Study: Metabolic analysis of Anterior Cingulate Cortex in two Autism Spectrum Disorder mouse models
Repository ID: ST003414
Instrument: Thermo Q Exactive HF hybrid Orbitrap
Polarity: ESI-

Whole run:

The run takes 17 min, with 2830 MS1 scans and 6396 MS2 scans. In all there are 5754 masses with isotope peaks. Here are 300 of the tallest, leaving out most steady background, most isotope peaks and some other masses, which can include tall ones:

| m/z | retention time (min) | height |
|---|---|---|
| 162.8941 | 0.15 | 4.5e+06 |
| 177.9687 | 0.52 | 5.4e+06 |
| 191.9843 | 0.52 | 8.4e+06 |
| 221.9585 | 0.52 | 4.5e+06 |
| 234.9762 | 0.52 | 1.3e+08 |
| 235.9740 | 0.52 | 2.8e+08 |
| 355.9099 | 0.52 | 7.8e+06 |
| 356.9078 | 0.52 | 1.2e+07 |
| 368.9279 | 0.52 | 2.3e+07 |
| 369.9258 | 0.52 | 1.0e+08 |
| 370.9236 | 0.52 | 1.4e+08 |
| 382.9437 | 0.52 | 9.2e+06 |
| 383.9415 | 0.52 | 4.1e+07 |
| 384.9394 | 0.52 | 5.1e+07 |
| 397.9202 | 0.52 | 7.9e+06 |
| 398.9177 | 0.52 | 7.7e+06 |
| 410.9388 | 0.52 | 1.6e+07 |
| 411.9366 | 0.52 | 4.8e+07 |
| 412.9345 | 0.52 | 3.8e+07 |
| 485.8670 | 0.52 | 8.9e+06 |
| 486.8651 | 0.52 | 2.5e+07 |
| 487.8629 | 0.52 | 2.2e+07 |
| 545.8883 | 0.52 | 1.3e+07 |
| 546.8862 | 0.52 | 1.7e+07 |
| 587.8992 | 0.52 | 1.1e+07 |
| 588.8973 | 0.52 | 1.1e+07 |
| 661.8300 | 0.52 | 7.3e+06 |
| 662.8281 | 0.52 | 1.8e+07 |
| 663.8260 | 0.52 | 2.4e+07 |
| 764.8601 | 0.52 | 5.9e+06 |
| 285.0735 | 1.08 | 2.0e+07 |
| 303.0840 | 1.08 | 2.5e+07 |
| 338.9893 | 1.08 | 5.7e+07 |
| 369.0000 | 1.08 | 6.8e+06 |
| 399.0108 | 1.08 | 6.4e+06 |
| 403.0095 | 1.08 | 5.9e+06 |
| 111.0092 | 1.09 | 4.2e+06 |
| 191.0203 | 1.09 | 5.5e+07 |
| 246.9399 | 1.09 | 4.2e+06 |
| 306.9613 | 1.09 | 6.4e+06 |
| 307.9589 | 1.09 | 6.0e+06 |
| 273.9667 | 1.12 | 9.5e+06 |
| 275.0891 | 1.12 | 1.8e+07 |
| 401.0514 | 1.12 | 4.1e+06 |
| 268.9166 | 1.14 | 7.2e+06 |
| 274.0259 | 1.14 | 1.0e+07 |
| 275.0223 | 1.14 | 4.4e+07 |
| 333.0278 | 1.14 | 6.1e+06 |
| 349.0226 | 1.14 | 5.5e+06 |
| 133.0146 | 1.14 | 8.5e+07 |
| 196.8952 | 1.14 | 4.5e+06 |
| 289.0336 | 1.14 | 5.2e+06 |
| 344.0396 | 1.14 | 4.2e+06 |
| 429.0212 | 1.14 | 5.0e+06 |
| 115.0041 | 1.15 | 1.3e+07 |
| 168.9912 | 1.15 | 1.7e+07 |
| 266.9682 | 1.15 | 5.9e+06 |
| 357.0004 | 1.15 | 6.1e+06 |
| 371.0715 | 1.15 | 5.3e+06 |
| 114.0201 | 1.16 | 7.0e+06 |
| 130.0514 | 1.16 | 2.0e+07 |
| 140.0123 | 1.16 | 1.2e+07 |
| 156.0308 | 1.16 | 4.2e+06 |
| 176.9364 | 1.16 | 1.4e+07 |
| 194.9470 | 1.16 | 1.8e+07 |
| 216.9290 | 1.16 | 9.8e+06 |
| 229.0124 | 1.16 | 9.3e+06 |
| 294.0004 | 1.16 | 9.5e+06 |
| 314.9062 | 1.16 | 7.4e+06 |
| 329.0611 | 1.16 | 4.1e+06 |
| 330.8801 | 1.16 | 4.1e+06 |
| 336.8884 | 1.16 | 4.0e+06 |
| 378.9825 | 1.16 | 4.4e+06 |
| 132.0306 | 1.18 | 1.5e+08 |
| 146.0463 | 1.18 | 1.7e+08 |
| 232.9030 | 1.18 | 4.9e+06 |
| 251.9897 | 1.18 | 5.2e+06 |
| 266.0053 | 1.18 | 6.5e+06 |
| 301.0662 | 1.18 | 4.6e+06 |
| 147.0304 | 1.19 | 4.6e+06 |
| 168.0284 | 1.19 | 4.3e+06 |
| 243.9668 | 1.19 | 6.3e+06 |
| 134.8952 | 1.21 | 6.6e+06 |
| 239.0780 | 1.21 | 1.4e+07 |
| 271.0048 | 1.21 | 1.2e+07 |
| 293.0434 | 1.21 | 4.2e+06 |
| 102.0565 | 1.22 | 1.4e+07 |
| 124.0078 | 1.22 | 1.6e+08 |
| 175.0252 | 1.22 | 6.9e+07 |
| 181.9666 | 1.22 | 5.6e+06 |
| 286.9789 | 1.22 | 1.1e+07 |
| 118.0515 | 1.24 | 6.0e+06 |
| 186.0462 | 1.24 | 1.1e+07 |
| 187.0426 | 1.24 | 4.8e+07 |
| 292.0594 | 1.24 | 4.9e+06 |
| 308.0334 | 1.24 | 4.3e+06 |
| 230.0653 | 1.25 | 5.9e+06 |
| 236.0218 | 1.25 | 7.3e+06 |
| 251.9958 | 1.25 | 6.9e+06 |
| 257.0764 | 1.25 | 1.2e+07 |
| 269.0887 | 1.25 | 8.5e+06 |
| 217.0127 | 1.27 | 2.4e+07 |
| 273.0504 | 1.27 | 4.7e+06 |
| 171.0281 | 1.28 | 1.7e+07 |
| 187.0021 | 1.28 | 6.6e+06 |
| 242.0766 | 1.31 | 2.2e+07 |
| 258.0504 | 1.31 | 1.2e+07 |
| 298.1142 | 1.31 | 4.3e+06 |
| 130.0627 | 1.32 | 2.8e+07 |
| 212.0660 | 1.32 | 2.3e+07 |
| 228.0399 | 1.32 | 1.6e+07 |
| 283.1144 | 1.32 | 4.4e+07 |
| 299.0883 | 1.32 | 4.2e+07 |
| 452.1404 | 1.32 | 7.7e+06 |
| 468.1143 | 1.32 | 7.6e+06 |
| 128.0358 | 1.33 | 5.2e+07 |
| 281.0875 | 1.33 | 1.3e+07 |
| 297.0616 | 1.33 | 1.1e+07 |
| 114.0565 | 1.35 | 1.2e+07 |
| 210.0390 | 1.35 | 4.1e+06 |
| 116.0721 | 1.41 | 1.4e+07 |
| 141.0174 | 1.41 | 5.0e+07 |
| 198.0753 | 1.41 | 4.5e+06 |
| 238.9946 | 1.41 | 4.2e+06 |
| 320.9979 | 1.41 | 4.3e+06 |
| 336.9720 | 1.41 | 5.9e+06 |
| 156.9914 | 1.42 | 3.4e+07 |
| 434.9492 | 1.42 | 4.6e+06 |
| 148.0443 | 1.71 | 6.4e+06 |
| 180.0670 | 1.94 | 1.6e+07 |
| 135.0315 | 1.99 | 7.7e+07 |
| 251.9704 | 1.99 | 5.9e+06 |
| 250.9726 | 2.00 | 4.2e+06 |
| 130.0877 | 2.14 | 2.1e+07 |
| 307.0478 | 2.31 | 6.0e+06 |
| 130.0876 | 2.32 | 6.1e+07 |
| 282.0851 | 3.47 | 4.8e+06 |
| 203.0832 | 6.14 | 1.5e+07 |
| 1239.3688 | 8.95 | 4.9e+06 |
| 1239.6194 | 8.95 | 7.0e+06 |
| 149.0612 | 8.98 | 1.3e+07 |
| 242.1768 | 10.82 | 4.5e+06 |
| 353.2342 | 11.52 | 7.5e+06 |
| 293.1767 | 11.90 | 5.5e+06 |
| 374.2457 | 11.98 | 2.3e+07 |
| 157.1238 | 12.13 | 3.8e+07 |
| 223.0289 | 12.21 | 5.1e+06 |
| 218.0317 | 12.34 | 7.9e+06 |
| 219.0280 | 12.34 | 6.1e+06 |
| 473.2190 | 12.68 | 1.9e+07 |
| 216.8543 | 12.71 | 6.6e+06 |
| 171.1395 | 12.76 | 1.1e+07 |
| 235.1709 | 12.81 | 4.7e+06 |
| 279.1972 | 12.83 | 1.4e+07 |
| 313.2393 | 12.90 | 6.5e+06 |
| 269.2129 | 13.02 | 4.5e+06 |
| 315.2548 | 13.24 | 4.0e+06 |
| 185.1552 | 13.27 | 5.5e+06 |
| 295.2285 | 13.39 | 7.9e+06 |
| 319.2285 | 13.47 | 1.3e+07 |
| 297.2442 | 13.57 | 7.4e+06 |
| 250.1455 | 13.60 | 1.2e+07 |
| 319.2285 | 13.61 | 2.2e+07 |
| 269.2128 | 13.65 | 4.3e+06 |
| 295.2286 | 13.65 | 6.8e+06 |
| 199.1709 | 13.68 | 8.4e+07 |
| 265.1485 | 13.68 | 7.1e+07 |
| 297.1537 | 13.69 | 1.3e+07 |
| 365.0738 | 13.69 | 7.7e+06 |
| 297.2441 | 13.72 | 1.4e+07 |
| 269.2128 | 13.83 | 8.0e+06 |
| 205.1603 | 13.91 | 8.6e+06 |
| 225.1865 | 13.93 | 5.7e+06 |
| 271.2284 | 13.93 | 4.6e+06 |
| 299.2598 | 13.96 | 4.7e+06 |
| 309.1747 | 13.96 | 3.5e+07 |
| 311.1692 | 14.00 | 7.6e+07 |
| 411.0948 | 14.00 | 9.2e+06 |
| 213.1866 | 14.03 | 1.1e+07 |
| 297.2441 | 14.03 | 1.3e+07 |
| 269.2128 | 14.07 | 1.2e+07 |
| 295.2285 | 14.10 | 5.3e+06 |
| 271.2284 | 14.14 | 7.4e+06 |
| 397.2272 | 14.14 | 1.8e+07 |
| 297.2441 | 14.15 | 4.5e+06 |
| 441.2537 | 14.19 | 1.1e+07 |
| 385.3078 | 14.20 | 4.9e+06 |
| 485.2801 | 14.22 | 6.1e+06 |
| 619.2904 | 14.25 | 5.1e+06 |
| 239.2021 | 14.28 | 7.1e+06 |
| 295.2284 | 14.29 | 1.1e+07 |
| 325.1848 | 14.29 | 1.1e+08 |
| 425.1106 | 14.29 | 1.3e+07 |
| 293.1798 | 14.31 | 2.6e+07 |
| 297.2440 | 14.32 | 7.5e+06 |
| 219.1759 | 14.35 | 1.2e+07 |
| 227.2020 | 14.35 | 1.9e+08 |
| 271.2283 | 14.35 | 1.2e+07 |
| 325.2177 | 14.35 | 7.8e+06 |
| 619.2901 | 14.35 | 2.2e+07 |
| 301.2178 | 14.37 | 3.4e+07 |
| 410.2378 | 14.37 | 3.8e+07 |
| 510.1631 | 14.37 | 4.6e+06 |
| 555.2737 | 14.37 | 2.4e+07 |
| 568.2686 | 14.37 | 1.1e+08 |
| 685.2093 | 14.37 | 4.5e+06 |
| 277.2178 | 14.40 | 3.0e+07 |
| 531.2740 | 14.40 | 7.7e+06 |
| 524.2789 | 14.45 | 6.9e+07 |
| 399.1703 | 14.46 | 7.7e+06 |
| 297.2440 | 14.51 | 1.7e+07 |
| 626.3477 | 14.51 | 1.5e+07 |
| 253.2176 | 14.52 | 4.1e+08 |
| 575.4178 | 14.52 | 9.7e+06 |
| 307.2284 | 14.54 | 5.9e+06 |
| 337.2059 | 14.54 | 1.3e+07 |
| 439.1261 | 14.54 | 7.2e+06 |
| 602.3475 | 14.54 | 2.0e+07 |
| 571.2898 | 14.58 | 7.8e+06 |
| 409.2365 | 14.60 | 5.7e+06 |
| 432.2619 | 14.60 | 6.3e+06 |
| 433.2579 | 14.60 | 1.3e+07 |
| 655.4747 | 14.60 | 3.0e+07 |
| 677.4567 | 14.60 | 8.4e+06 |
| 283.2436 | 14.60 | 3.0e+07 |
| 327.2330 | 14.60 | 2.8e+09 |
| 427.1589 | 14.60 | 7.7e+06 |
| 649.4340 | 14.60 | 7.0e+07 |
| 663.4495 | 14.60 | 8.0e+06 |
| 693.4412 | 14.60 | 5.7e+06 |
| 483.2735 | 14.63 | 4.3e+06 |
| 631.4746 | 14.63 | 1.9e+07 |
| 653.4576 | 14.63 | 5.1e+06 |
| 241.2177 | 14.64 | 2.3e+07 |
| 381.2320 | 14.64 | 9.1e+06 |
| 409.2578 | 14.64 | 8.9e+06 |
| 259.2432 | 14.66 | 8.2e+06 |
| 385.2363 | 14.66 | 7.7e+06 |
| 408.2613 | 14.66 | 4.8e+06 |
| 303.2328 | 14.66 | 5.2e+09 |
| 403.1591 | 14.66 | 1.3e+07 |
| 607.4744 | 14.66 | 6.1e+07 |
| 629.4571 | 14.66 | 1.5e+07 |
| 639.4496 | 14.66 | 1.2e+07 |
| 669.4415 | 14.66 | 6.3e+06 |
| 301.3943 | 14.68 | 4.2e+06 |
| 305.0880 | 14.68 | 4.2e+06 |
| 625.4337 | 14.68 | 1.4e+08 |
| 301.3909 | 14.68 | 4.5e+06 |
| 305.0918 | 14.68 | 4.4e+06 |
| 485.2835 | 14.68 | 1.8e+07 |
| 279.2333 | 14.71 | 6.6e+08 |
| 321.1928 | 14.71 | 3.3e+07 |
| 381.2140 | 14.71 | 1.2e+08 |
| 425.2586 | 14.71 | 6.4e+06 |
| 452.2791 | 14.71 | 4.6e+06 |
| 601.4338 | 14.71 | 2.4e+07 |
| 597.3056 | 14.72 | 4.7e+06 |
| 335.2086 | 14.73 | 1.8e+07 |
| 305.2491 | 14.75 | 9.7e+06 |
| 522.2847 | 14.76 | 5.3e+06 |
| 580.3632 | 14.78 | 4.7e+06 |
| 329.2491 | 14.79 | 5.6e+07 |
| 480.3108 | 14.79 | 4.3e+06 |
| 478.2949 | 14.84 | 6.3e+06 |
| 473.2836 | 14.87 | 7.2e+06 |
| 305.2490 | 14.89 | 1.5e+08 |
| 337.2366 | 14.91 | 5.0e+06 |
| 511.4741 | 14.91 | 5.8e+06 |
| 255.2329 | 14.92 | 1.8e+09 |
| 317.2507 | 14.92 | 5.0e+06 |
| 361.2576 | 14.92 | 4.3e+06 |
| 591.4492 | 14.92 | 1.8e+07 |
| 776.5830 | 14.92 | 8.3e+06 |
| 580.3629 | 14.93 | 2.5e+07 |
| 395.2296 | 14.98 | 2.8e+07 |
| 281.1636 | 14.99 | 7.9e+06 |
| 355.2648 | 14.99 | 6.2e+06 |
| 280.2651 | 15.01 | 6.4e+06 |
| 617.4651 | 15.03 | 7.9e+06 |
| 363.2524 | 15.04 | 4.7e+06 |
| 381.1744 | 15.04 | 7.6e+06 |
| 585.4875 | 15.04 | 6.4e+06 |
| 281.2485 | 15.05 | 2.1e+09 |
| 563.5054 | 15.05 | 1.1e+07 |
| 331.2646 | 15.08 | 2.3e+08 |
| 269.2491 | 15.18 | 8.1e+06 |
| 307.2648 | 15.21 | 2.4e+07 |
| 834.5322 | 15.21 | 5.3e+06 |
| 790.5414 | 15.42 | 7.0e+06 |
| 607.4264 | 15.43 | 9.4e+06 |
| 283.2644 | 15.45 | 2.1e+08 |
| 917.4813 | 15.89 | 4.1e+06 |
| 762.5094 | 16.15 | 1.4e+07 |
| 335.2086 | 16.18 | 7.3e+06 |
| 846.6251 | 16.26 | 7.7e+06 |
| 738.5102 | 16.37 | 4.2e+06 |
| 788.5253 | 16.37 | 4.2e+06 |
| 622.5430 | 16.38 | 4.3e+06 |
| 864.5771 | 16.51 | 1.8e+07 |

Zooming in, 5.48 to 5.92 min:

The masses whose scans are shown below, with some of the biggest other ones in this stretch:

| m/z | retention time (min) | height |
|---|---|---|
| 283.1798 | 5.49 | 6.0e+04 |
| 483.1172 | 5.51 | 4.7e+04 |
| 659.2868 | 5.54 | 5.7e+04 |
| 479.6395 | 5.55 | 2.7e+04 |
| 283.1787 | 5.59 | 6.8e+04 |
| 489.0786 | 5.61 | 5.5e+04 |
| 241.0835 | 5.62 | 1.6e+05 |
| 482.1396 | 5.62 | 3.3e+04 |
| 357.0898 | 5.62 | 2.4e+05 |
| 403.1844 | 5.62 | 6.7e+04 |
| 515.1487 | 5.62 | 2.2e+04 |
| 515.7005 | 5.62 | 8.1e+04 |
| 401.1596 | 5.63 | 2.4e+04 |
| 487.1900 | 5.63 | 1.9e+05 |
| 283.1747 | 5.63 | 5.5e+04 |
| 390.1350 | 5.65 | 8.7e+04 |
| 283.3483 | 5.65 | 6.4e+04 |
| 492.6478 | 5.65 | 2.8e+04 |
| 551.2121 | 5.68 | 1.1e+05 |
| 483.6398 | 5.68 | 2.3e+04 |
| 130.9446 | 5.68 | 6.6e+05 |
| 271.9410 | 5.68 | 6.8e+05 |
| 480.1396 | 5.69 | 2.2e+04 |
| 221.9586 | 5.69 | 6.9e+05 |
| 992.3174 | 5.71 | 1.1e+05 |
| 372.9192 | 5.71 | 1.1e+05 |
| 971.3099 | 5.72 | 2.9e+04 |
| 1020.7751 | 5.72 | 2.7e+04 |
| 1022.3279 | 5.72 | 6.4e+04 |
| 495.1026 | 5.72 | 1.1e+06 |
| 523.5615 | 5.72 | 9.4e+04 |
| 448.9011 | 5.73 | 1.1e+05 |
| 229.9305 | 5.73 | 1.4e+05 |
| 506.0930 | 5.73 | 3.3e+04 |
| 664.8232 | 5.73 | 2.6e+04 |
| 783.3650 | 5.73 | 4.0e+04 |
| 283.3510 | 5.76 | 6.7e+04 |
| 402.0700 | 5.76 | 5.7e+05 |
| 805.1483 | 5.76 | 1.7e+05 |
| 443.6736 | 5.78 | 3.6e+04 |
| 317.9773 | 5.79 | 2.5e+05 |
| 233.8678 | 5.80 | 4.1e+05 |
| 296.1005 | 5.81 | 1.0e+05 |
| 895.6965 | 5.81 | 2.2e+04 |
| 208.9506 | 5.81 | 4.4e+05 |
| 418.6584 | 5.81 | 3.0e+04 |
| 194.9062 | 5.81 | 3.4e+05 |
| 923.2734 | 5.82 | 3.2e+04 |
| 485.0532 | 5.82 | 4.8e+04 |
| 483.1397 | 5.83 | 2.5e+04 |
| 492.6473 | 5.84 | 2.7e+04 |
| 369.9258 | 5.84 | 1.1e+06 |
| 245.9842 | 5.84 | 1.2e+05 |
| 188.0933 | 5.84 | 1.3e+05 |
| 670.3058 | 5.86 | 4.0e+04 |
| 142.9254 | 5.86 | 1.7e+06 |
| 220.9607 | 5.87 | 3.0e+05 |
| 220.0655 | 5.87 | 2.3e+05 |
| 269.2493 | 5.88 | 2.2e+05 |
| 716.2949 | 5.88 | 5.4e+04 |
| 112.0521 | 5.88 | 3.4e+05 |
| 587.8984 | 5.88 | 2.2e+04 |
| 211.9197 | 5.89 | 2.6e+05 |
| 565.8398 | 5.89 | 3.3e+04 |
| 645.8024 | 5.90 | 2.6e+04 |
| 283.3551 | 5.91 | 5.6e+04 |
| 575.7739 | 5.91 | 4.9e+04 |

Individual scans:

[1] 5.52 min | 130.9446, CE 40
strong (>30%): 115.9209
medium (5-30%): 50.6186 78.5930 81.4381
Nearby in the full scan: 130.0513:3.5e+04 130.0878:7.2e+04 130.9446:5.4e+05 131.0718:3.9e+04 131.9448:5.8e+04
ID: Likely inorganic or metal-containing ion. This scan alone may not settle the call. (p = 0.78)

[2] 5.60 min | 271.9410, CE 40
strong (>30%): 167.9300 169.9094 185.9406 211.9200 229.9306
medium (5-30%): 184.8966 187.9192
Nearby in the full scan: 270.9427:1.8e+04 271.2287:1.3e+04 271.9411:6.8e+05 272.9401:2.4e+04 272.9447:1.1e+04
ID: Likely inorganic or metal-containing ion. (p = 0.80)

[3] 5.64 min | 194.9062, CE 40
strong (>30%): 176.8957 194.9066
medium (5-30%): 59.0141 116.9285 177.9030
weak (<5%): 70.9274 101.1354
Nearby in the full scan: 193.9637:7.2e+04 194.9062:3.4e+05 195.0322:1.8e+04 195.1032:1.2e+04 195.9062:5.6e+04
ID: Likely inorganic or metal-containing ion. (p = 0.80)

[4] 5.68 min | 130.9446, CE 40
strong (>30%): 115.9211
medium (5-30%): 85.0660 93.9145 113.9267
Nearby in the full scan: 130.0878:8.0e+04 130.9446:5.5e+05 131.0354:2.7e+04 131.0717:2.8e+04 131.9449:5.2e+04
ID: Likely inorganic or metal-containing ion. (p = 0.80)

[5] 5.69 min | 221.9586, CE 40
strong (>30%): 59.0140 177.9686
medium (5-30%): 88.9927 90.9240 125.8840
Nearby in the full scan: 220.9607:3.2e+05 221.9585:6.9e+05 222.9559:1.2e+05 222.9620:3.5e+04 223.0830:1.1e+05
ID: Precursor loses CO2 to 177.9686.

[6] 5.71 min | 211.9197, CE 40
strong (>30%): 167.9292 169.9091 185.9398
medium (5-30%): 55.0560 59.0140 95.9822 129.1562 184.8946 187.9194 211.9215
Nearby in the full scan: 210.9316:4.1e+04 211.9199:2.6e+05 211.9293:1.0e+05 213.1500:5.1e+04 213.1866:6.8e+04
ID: Likely inorganic or metal-containing ion. (p = 0.80)

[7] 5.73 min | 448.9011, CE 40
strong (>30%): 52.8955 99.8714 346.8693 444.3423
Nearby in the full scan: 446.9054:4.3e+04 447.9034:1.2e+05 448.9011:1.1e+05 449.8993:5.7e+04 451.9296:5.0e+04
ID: Likely inorganic or metal-containing ion. (p = 0.65)

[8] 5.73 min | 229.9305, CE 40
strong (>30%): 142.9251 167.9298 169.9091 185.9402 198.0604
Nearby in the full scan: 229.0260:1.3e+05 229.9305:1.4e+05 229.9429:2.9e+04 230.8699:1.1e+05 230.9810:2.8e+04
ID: Likely inorganic or metal-containing ion. (p = 0.80)

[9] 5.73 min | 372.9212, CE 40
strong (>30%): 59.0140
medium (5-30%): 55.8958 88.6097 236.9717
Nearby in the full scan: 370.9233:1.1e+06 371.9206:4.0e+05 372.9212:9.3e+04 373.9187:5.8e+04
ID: Tentative composition C12H6BrO9-.

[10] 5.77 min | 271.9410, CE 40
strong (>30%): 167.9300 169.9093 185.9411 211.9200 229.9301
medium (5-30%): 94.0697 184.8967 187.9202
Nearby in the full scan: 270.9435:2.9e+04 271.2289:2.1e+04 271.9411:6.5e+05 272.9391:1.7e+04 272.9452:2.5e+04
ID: Likely inorganic or metal-containing ion. (p = 0.80)

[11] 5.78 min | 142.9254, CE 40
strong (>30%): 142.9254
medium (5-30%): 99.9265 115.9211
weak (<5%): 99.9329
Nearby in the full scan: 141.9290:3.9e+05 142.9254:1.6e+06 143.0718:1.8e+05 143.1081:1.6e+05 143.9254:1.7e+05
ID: Tentative composition C3BrN2-. This scan alone may not settle the call.

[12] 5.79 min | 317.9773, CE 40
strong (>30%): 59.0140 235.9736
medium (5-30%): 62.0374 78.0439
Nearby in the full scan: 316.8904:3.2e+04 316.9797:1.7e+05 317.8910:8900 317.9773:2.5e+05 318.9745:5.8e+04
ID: Likely salt cluster ion: C6H11NO8PNaK-. This scan alone may not settle the call. (p = 0.83)

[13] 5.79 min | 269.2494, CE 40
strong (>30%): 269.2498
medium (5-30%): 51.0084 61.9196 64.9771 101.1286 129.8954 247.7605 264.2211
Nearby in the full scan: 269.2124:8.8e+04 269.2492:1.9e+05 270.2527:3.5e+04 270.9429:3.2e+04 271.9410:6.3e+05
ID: Tentative composition C17H33O2-.

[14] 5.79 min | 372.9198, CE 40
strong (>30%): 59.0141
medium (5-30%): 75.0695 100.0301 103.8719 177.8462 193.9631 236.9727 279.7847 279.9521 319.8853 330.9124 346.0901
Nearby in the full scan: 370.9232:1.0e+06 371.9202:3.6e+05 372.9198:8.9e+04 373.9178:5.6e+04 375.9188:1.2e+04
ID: Likely inorganic or metal-containing ion. (p = 0.65)

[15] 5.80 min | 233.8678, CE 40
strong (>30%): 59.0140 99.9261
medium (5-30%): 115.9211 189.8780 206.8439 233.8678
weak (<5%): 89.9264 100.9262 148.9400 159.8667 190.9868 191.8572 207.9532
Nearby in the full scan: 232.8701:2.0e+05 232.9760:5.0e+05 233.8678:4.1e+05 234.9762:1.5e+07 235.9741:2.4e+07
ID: Likely inorganic or metal-containing ion. (p = 0.80)

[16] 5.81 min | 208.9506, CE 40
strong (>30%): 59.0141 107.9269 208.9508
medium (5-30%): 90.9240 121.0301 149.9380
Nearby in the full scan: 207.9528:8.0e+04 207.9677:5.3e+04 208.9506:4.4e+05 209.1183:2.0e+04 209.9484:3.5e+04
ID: Likely inorganic or metal-containing ion. (p = 0.80)

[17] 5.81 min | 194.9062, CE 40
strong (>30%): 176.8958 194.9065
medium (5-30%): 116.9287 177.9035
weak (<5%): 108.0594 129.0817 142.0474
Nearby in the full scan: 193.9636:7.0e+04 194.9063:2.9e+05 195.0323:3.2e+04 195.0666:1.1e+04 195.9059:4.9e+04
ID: Likely inorganic or metal-containing ion. (p = 0.80)

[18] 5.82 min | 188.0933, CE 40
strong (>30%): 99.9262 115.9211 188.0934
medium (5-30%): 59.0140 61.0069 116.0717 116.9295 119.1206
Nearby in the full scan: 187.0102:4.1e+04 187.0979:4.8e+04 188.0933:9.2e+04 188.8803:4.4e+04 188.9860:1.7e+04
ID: Composition C8H14NO4-; not identified further. This scan alone may not settle the call. Some main peaks are unassigned, so the spectrum may be mixed.

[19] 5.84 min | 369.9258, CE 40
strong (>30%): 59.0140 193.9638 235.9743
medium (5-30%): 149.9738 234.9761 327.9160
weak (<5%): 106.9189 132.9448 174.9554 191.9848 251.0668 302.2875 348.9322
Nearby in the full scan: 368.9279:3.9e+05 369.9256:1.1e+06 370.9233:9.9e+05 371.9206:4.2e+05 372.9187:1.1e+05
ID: Likely inorganic or metal-containing ion. (p = 0.80)

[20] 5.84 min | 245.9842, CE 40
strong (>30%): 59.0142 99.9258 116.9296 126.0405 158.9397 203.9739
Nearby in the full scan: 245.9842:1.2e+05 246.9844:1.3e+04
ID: Likely inorganic or metal-containing ion. (p = 0.80)

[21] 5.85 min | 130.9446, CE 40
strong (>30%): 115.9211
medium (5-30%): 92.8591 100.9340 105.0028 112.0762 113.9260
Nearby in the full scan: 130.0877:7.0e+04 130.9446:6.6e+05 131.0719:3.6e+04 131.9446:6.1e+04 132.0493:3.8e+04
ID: Likely inorganic or metal-containing ion. (p = 0.80)

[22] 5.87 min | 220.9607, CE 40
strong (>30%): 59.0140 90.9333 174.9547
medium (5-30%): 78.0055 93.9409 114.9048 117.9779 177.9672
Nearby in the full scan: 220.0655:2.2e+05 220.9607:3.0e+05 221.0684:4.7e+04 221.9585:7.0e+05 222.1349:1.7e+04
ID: Likely inorganic or metal-containing ion. (p = 0.80)

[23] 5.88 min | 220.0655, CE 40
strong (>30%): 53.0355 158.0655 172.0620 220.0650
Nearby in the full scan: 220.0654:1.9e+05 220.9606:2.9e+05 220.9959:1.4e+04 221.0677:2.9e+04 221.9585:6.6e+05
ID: Tentative composition C8H14NO4S-. This scan alone may not settle the call. (p = 0.75).
Fragment ions:
- m/z 158.0655 C7H12NOS- loss of CH2O3
- m/z 172.0620 C7H10NO4- loss of CH4S
- m/z 220.0650 C8H14NO4S- precursor

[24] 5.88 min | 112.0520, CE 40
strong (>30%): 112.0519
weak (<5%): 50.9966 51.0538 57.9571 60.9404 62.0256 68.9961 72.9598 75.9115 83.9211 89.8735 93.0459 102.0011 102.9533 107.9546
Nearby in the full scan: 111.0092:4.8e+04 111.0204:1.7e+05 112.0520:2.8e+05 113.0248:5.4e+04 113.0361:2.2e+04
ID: Tentative composition C4H6N3O-. This scan alone may not settle the call.

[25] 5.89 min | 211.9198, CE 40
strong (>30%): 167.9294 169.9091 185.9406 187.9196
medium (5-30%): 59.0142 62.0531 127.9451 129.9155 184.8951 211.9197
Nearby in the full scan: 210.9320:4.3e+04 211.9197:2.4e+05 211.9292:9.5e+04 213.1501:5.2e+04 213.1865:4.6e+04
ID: Likely inorganic or metal-containing ion. (p = 0.80)

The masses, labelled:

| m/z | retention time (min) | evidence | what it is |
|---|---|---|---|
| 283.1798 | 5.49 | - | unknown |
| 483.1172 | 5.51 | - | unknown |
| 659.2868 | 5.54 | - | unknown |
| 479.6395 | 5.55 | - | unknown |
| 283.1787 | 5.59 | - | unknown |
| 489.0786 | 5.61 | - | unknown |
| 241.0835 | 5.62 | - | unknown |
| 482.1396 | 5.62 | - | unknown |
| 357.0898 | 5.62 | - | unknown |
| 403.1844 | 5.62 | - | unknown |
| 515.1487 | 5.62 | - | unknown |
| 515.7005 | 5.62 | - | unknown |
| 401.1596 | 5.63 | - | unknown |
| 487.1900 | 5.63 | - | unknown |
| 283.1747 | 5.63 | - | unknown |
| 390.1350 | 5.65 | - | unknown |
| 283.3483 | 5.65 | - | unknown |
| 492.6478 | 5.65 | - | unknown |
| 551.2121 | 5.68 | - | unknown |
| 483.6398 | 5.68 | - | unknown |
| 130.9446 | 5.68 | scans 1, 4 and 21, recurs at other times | probably an inorganic or metal-containing ion (perhaps background, or a peak's tail) |
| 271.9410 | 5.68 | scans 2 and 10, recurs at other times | probably an inorganic or metal-containing ion (perhaps background, or a peak's tail) |
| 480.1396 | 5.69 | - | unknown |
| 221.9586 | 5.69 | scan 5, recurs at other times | unknown (perhaps background, or a peak's tail) |
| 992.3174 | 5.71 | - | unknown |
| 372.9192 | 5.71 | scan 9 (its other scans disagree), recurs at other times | tentatively C12H6BrO9- (perhaps background, or a peak's tail) |
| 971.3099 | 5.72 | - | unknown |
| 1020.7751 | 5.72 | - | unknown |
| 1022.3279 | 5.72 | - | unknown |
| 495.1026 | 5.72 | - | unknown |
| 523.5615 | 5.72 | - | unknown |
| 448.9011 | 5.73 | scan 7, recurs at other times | probably an inorganic or metal-containing ion (perhaps background, or a peak's tail) |
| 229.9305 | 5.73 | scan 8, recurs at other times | probably an inorganic or metal-containing ion (perhaps background, or a peak's tail) |
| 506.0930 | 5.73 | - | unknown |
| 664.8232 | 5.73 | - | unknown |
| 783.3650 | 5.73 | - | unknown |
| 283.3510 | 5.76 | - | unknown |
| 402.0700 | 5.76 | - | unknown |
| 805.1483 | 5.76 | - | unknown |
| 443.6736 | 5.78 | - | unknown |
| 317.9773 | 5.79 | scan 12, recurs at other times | probably a salt cluster ion (perhaps background, or a peak's tail) |
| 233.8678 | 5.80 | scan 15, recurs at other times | probably an inorganic or metal-containing ion (perhaps background, or a peak's tail) |
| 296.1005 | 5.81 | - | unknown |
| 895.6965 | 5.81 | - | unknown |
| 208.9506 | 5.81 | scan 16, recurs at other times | probably an inorganic or metal-containing ion (perhaps background, or a peak's tail) |
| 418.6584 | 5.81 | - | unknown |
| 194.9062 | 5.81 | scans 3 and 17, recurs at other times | probably an inorganic or metal-containing ion (perhaps background, or a peak's tail) |
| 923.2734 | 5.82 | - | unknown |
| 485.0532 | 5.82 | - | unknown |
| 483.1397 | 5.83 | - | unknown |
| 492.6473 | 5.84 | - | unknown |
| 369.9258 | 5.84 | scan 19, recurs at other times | probably an inorganic or metal-containing ion (perhaps background, or a peak's tail) |
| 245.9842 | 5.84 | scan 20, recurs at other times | probably an inorganic or metal-containing ion (perhaps background, or a peak's tail) |
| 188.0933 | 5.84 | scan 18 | probably C8H14NO4- (the spectrum may be mixed) |
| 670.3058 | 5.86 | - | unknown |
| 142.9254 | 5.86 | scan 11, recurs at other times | tentatively C3BrN2- (perhaps background, or a peak's tail) |
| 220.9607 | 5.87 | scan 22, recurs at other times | probably an inorganic or metal-containing ion (perhaps background, or a peak's tail) |
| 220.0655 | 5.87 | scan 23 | tentatively C8H14NO4S- |
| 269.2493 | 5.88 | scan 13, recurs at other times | tentatively C17H33O2- (perhaps background, or a peak's tail) |
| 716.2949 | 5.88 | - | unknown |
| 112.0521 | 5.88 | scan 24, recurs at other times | tentatively C4H6N3O- (perhaps background, or a peak's tail) |
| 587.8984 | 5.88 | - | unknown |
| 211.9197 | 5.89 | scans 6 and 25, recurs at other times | probably an inorganic or metal-containing ion (perhaps background, or a peak's tail) |
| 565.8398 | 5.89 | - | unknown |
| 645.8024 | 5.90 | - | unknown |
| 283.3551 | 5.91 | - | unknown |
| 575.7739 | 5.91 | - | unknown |